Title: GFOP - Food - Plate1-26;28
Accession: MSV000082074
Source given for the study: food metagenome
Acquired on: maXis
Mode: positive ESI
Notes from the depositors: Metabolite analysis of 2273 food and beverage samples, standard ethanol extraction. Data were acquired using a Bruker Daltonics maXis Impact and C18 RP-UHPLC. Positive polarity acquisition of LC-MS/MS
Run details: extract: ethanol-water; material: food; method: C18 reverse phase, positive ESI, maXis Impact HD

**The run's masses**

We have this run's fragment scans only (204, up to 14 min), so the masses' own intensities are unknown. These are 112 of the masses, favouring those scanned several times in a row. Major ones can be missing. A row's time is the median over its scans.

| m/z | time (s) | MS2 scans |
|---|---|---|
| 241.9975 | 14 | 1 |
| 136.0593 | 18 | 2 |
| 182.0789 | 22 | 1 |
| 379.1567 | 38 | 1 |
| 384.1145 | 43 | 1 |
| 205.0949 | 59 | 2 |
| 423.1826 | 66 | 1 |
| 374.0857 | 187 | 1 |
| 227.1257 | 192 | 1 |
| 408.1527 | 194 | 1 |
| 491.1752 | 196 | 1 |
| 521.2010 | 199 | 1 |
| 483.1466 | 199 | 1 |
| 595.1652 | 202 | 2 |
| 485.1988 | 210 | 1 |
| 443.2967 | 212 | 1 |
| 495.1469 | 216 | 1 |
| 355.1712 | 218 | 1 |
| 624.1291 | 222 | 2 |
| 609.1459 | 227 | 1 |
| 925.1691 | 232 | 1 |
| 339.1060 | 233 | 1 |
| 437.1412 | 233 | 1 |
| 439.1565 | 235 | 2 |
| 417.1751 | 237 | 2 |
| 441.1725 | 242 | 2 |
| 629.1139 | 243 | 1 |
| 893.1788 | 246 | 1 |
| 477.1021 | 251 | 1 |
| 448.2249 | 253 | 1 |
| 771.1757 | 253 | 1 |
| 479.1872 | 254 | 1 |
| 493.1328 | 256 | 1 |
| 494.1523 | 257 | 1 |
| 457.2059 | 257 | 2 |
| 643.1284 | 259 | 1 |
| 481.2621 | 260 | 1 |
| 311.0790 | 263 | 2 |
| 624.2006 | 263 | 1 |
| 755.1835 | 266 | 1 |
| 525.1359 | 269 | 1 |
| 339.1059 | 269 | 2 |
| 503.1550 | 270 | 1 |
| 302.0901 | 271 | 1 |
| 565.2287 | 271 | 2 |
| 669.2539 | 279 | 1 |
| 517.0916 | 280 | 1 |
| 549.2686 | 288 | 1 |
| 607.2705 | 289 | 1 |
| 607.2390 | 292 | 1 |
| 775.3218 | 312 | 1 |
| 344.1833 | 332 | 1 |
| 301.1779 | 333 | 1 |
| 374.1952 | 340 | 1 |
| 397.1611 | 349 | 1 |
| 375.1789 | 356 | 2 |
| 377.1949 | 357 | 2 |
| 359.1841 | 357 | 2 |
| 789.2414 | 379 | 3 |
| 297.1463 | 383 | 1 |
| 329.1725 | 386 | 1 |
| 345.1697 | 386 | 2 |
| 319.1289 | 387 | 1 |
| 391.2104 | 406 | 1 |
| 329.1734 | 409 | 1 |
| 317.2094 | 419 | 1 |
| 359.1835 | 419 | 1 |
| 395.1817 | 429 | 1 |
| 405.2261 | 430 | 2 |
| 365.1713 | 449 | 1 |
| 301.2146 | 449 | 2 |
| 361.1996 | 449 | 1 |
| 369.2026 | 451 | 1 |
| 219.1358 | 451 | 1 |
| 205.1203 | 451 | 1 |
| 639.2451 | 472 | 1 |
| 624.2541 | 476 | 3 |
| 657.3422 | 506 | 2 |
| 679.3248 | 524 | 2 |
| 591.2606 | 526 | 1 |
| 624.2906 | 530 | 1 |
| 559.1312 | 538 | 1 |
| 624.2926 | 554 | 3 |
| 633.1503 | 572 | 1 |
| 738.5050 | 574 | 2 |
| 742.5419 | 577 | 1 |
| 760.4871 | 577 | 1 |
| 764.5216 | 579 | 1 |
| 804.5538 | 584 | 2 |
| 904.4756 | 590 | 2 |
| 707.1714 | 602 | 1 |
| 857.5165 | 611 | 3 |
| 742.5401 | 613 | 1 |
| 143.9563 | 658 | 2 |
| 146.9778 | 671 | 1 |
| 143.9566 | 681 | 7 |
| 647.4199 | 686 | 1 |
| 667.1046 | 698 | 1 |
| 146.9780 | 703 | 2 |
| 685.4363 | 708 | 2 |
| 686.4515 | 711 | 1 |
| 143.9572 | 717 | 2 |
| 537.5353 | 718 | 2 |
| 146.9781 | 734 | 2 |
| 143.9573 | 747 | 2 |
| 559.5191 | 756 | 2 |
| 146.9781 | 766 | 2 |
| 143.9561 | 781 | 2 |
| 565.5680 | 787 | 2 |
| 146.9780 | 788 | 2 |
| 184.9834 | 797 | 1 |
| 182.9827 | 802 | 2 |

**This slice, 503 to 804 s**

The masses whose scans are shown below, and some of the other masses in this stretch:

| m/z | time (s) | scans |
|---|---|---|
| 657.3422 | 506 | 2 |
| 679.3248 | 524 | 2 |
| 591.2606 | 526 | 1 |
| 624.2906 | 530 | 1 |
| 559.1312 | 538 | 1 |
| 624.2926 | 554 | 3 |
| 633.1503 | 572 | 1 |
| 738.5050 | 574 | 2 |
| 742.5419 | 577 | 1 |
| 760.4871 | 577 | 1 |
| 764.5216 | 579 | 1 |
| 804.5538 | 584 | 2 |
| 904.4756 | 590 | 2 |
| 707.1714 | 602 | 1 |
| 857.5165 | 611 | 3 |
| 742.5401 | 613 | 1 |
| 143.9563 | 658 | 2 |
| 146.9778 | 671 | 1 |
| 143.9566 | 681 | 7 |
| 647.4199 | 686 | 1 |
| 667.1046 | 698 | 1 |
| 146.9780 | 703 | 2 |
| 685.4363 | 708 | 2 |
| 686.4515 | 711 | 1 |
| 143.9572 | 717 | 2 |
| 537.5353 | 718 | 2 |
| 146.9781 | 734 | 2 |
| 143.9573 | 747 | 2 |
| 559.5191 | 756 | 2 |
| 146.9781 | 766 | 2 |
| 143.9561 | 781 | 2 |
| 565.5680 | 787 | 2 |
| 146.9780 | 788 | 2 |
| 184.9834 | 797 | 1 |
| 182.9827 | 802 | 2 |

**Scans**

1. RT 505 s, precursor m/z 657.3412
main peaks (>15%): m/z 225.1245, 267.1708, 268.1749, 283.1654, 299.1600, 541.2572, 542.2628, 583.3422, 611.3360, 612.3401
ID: Losses from the precursor: CH2O2 to 611.3360, C2H2O3 to 583.3422. No confident formula. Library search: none.

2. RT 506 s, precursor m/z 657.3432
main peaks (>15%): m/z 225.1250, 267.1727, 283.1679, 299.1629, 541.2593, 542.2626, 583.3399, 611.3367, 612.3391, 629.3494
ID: Losses from the precursor: CO to 629.3494, CH2O2 to 611.3367, C2H2O3 to 583.3399. No confident formula. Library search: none.

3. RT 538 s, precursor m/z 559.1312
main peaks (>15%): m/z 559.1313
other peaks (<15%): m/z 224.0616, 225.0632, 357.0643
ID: Likely siloxane background ion. This scan alone may not settle the call.

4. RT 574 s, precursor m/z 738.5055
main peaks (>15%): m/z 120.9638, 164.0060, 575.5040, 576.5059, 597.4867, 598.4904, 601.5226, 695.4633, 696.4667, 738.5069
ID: Ion formula C39H74NNaO8P+; adduct and structure open. Class: Glycerophospholipids.
Fragment ions:
  m/z 598.4904 C33H70NNaO4P+
  m/z 695.4633 C37H69NaO8P+
  m/z 738.5069 C39H74NNaO8P+ precursor

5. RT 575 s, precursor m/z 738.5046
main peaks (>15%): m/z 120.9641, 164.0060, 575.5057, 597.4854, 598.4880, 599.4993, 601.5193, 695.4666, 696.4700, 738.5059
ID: Best ion formula, uncertain: C39H74NNaO8P+. Class: Glycerophospholipids.
Fragment ions:
  m/z 575.5057 C37H67O4+
  m/z 599.4993 C37H68NaO4+
  m/z 695.4666 C37H69NaO8P+
  m/z 738.5059 C39H74NNaO8P+ precursor

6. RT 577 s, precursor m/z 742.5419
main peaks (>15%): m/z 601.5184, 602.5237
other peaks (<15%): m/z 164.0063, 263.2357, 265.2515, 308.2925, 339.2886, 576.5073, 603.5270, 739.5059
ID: Fragments are those of a phosphatidylethanolamine. Mass fits PE 36:3, C41H76NO8P, as [M+H]+.
Fragment ions:
  m/z 263.2357 C18H31O+
  m/z 265.2515 C18H33O+
  m/z 339.2886 C21H39O3+
  m/z 601.5184 C39H69O4+

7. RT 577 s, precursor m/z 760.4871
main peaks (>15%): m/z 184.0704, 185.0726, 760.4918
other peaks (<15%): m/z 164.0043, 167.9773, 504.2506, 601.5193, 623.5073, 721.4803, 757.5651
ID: Best ion formula, uncertain: C43H71NO8P+. This scan alone may not settle the call.

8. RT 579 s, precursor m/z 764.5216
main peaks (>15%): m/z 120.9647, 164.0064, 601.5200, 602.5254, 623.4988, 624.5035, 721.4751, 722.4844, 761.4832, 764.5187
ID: Appears at about the same time as scan 6, and the two masses fit one molecule, C41H76NO8P, as [M+H]+ there and [M+Na]+ here. The ion is then C41H76NNaO8P+.
Fragment ions:
  m/z 623.4988 C39H68NaO4+
  m/z 721.4751 C39H71NaO8P+
  m/z 722.4844 C39H72NaO8P+•
  m/z 764.5187 C41H76NNaO8P+ precursor

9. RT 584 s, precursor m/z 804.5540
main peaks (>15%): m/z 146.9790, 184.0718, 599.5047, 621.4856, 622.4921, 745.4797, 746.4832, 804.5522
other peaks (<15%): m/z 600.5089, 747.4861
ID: Ion formula C44H80NNaO8P+; adduct and structure open. Class: Glycerophospholipids.
Fragment ions:
  m/z 745.4797 C41H71NaO8P+
  m/z 804.5522 C44H80NNaO8P+ precursor

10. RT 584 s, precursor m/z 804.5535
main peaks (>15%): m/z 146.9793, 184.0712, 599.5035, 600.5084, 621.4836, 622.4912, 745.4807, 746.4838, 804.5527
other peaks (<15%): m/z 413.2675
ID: Tentatively the lipid PC 36:4 (C44H80NO8P, [M+Na]+).
Fragment ions:
  m/z 622.4912 C35H70NNaO4P+
  m/z 745.4807 C41H71NaO8P+
  m/z 804.5527 C44H80NNaO8P+ precursor

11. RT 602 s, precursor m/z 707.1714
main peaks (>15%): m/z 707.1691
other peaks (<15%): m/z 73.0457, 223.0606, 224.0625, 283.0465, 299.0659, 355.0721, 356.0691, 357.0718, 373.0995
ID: Likely siloxane background ion. This scan alone may not settle the call.

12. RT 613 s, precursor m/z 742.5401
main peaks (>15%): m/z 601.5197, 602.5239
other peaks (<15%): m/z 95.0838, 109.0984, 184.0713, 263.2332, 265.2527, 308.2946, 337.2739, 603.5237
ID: Ion formula C41H77NO8P+; adduct and structure open. Class: Glycerophospholipids.
Fragment ions:
  m/z 265.2527 C18H33O+
  m/z 308.2946 C20H38NO+
  m/z 337.2739 C21H37O3+
  m/z 601.5197 C39H69O4+

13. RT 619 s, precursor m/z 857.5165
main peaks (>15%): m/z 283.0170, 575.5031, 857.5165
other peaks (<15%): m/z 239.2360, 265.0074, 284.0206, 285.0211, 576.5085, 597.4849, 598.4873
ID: Likely formula C43H79O13P ([M+Na]+, ion C43H79NaO13P+). Class: Glycerophospholipids.

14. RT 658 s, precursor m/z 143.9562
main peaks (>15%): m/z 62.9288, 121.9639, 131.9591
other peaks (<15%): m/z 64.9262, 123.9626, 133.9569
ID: Likely inorganic or metal-containing ion.

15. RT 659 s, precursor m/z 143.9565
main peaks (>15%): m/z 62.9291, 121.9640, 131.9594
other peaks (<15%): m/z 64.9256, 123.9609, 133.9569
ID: Likely inorganic or metal-containing ion.

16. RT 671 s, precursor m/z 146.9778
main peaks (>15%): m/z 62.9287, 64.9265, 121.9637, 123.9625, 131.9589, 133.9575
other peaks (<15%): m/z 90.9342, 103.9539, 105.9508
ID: Likely inorganic or metal-containing ion.

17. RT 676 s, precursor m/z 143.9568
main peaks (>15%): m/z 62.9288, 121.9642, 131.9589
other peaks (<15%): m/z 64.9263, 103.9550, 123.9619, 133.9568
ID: Likely inorganic or metal-containing ion.

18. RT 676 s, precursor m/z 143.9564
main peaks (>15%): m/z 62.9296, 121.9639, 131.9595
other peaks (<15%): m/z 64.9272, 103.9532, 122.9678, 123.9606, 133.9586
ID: Likely inorganic or metal-containing ion.

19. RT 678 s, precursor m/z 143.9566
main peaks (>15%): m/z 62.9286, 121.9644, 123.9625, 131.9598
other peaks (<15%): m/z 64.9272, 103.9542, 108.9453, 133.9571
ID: Likely inorganic or metal-containing ion.

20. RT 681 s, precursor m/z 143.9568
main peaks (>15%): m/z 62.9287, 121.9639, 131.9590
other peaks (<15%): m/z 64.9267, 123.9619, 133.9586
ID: Likely inorganic or metal-containing ion.

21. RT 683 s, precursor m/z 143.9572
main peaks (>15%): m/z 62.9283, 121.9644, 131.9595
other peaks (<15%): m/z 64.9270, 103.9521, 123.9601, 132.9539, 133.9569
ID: Likely inorganic or metal-containing ion.

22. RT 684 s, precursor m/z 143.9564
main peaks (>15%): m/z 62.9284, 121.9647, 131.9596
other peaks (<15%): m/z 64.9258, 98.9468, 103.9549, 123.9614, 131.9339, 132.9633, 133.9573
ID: Likely inorganic or metal-containing ion.

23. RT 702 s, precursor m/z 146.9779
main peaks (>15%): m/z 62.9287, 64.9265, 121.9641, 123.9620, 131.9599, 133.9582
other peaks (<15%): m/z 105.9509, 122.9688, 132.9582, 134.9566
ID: Likely inorganic or metal-containing ion.

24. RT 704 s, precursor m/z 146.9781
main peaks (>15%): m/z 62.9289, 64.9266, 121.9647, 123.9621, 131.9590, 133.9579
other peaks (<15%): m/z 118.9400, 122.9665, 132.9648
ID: Likely inorganic or metal-containing ion.

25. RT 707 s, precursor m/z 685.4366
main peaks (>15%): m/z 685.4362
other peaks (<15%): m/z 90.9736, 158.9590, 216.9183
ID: Ion formula C42H63NaO4P+; adduct and structure open. This ion alone may not settle the call.

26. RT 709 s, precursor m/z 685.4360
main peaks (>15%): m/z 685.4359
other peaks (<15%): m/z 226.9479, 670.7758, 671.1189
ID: Best ion formula, uncertain: C42H63NaO4P+. This ion alone may not settle the call.

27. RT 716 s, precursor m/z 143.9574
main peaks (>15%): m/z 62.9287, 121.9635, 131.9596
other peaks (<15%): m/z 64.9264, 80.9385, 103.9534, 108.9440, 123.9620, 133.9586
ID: Likely inorganic or metal-containing ion.

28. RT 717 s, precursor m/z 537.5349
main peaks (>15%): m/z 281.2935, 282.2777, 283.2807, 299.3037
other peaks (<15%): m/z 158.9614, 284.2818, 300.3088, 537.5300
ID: [M+H]+ of C34H68N2O2; a weak lead is N-[2-(hexadecanoylamino)ethyl]hexadecanamide, CCCCCCCCCCCCCCCC(=O)NCCNC(=O)CCCCCCCCCCCCCCC or something close to it. Class: Fatty Acyls.
Fragment ions:
  m/z 281.2935 C18H37N2+
  m/z 282.2777 C18H36NO+
  m/z 299.3037 C18H39N2O+
  m/z 537.5300 C34H69N2O2+ precursor

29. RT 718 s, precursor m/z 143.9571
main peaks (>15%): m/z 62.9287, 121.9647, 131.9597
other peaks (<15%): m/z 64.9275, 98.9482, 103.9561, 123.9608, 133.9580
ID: Likely inorganic or metal-containing ion.

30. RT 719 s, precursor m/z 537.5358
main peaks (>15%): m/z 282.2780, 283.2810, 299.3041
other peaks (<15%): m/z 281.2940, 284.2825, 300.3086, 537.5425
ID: [M+H]+ of C34H68N2O2; a weak lead is N-[2-(hexadecanoylamino)ethyl]hexadecanamide, CCCCCCCCCCCCCCCC(=O)NCCNC(=O)CCCCCCCCCCCCCCC or something close to it. Class: Fatty Acyls.
Fragment ions:
  m/z 281.2940 C18H37N2+
  m/z 282.2780 C18H36NO+
  m/z 299.3041 C18H39N2O+

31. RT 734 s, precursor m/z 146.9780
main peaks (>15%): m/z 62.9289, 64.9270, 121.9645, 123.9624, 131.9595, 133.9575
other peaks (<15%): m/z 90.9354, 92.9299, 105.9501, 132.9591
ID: Likely inorganic or metal-containing ion.

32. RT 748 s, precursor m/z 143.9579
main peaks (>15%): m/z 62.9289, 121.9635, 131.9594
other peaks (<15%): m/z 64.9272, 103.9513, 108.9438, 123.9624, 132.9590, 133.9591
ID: Likely inorganic or metal-containing ion.

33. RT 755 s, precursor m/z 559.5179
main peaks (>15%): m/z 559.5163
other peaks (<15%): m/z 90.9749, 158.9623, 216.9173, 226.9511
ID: Likely inorganic or metal-containing ion.

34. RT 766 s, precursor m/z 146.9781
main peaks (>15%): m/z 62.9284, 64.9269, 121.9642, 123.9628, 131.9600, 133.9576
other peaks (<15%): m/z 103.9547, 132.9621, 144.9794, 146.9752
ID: Likely inorganic or metal-containing ion.

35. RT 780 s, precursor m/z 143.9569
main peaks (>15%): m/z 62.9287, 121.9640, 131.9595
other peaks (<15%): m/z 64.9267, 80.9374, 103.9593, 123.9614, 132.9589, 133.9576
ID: Likely inorganic or metal-containing ion.

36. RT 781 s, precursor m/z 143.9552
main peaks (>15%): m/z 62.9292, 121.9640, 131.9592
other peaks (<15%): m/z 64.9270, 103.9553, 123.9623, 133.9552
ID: Likely inorganic or metal-containing ion.

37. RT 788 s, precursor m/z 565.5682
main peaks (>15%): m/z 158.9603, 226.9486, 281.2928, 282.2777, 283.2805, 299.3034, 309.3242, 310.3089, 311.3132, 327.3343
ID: Best ion formula, uncertain: C36H73N2O2+. The call may need more than this one scan.
Fragment ions:
  m/z 282.2777 C18H36NO+
  m/z 309.3242 C20H41N2+
  m/z 310.3089 C20H40NO+
Structure candidates for C36H72N2O2 [M+H]+, most likely first:
  N-[2-(hexadecanoylamino)ethyl]octadecanamide, CCCCCCCCCCCCCCCCCC(=O)NCCNC(=O)CCCCCCCCCCCCCCC, p=0.11
  CCCCCCCCCCCCCCCC(=O)NCCN(CC)C(=O)CCCCCCCCCCCCCCC (in silico), p=0.05
  other, p=0.84

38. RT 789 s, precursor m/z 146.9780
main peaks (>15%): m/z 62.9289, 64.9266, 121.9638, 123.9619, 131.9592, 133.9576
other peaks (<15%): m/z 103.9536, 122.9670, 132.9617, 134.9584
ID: Likely inorganic or metal-containing ion.

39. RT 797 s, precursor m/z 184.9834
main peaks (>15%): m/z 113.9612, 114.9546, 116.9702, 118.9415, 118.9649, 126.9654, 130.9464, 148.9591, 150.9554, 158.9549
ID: Likely inorganic or metal-containing ion.

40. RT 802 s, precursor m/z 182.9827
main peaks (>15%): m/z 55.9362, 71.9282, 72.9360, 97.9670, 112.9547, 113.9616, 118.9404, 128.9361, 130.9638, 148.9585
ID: Likely inorganic or metal-containing ion.

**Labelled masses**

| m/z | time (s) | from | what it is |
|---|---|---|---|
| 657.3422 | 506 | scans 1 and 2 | unlabelled |
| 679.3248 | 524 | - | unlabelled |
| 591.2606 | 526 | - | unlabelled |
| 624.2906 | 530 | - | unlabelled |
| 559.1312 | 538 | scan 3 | probably a siloxane background ion |
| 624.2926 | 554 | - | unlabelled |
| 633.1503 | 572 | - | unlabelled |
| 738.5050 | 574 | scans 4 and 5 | C39H74NNaO8P+ |
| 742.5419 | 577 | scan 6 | PE 36:3, C41H76NO8P [M+H]+ |
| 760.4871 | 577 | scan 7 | tentatively C43H71NO8P+ |
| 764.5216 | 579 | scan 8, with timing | probably [M+Na]+ of the molecule that gives 742.5419 (PE 36:3) |
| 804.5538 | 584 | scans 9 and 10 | tentatively PC 36:4, C44H80NO8P [M+Na]+ |
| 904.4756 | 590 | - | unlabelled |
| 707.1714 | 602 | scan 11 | probably a siloxane background ion |
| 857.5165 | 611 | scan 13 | probably C43H79O13P [M+Na]+ |
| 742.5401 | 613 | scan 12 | C41H77NO8P+ |
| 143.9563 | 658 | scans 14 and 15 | probably an inorganic or metal-containing ion |
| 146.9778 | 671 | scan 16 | probably an inorganic or metal-containing ion |
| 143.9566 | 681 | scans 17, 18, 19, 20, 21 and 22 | probably an inorganic or metal-containing ion |
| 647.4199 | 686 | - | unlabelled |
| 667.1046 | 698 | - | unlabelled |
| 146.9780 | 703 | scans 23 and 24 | probably an inorganic or metal-containing ion |
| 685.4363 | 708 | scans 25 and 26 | probably C42H63NaO4P+ |
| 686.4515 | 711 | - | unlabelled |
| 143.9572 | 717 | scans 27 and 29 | probably an inorganic or metal-containing ion |
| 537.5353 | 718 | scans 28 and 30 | tentatively N-[2-(hexadecanoylamino)ethyl]hexadecanamide or an isomer, C34H68N2O2 [M+H]+, usually a lab contaminant |
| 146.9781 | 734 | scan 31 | probably an inorganic or metal-containing ion |
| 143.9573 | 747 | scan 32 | probably an inorganic or metal-containing ion |
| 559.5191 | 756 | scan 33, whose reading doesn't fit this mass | unlabelled |
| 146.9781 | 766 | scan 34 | probably an inorganic or metal-containing ion |
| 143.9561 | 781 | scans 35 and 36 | probably an inorganic or metal-containing ion |
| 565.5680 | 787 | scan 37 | tentatively C36H73N2O2+ |
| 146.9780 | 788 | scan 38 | probably an inorganic or metal-containing ion |
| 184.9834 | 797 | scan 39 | probably an inorganic or metal-containing ion |
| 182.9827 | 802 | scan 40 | probably an inorganic or metal-containing ion |

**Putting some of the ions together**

- At 577 s, 2 masses probably come from one molecule, PE 36:3 (C41H76NO8P): 742.5419 [M+H]+ and 764.5216 [M+Na]+.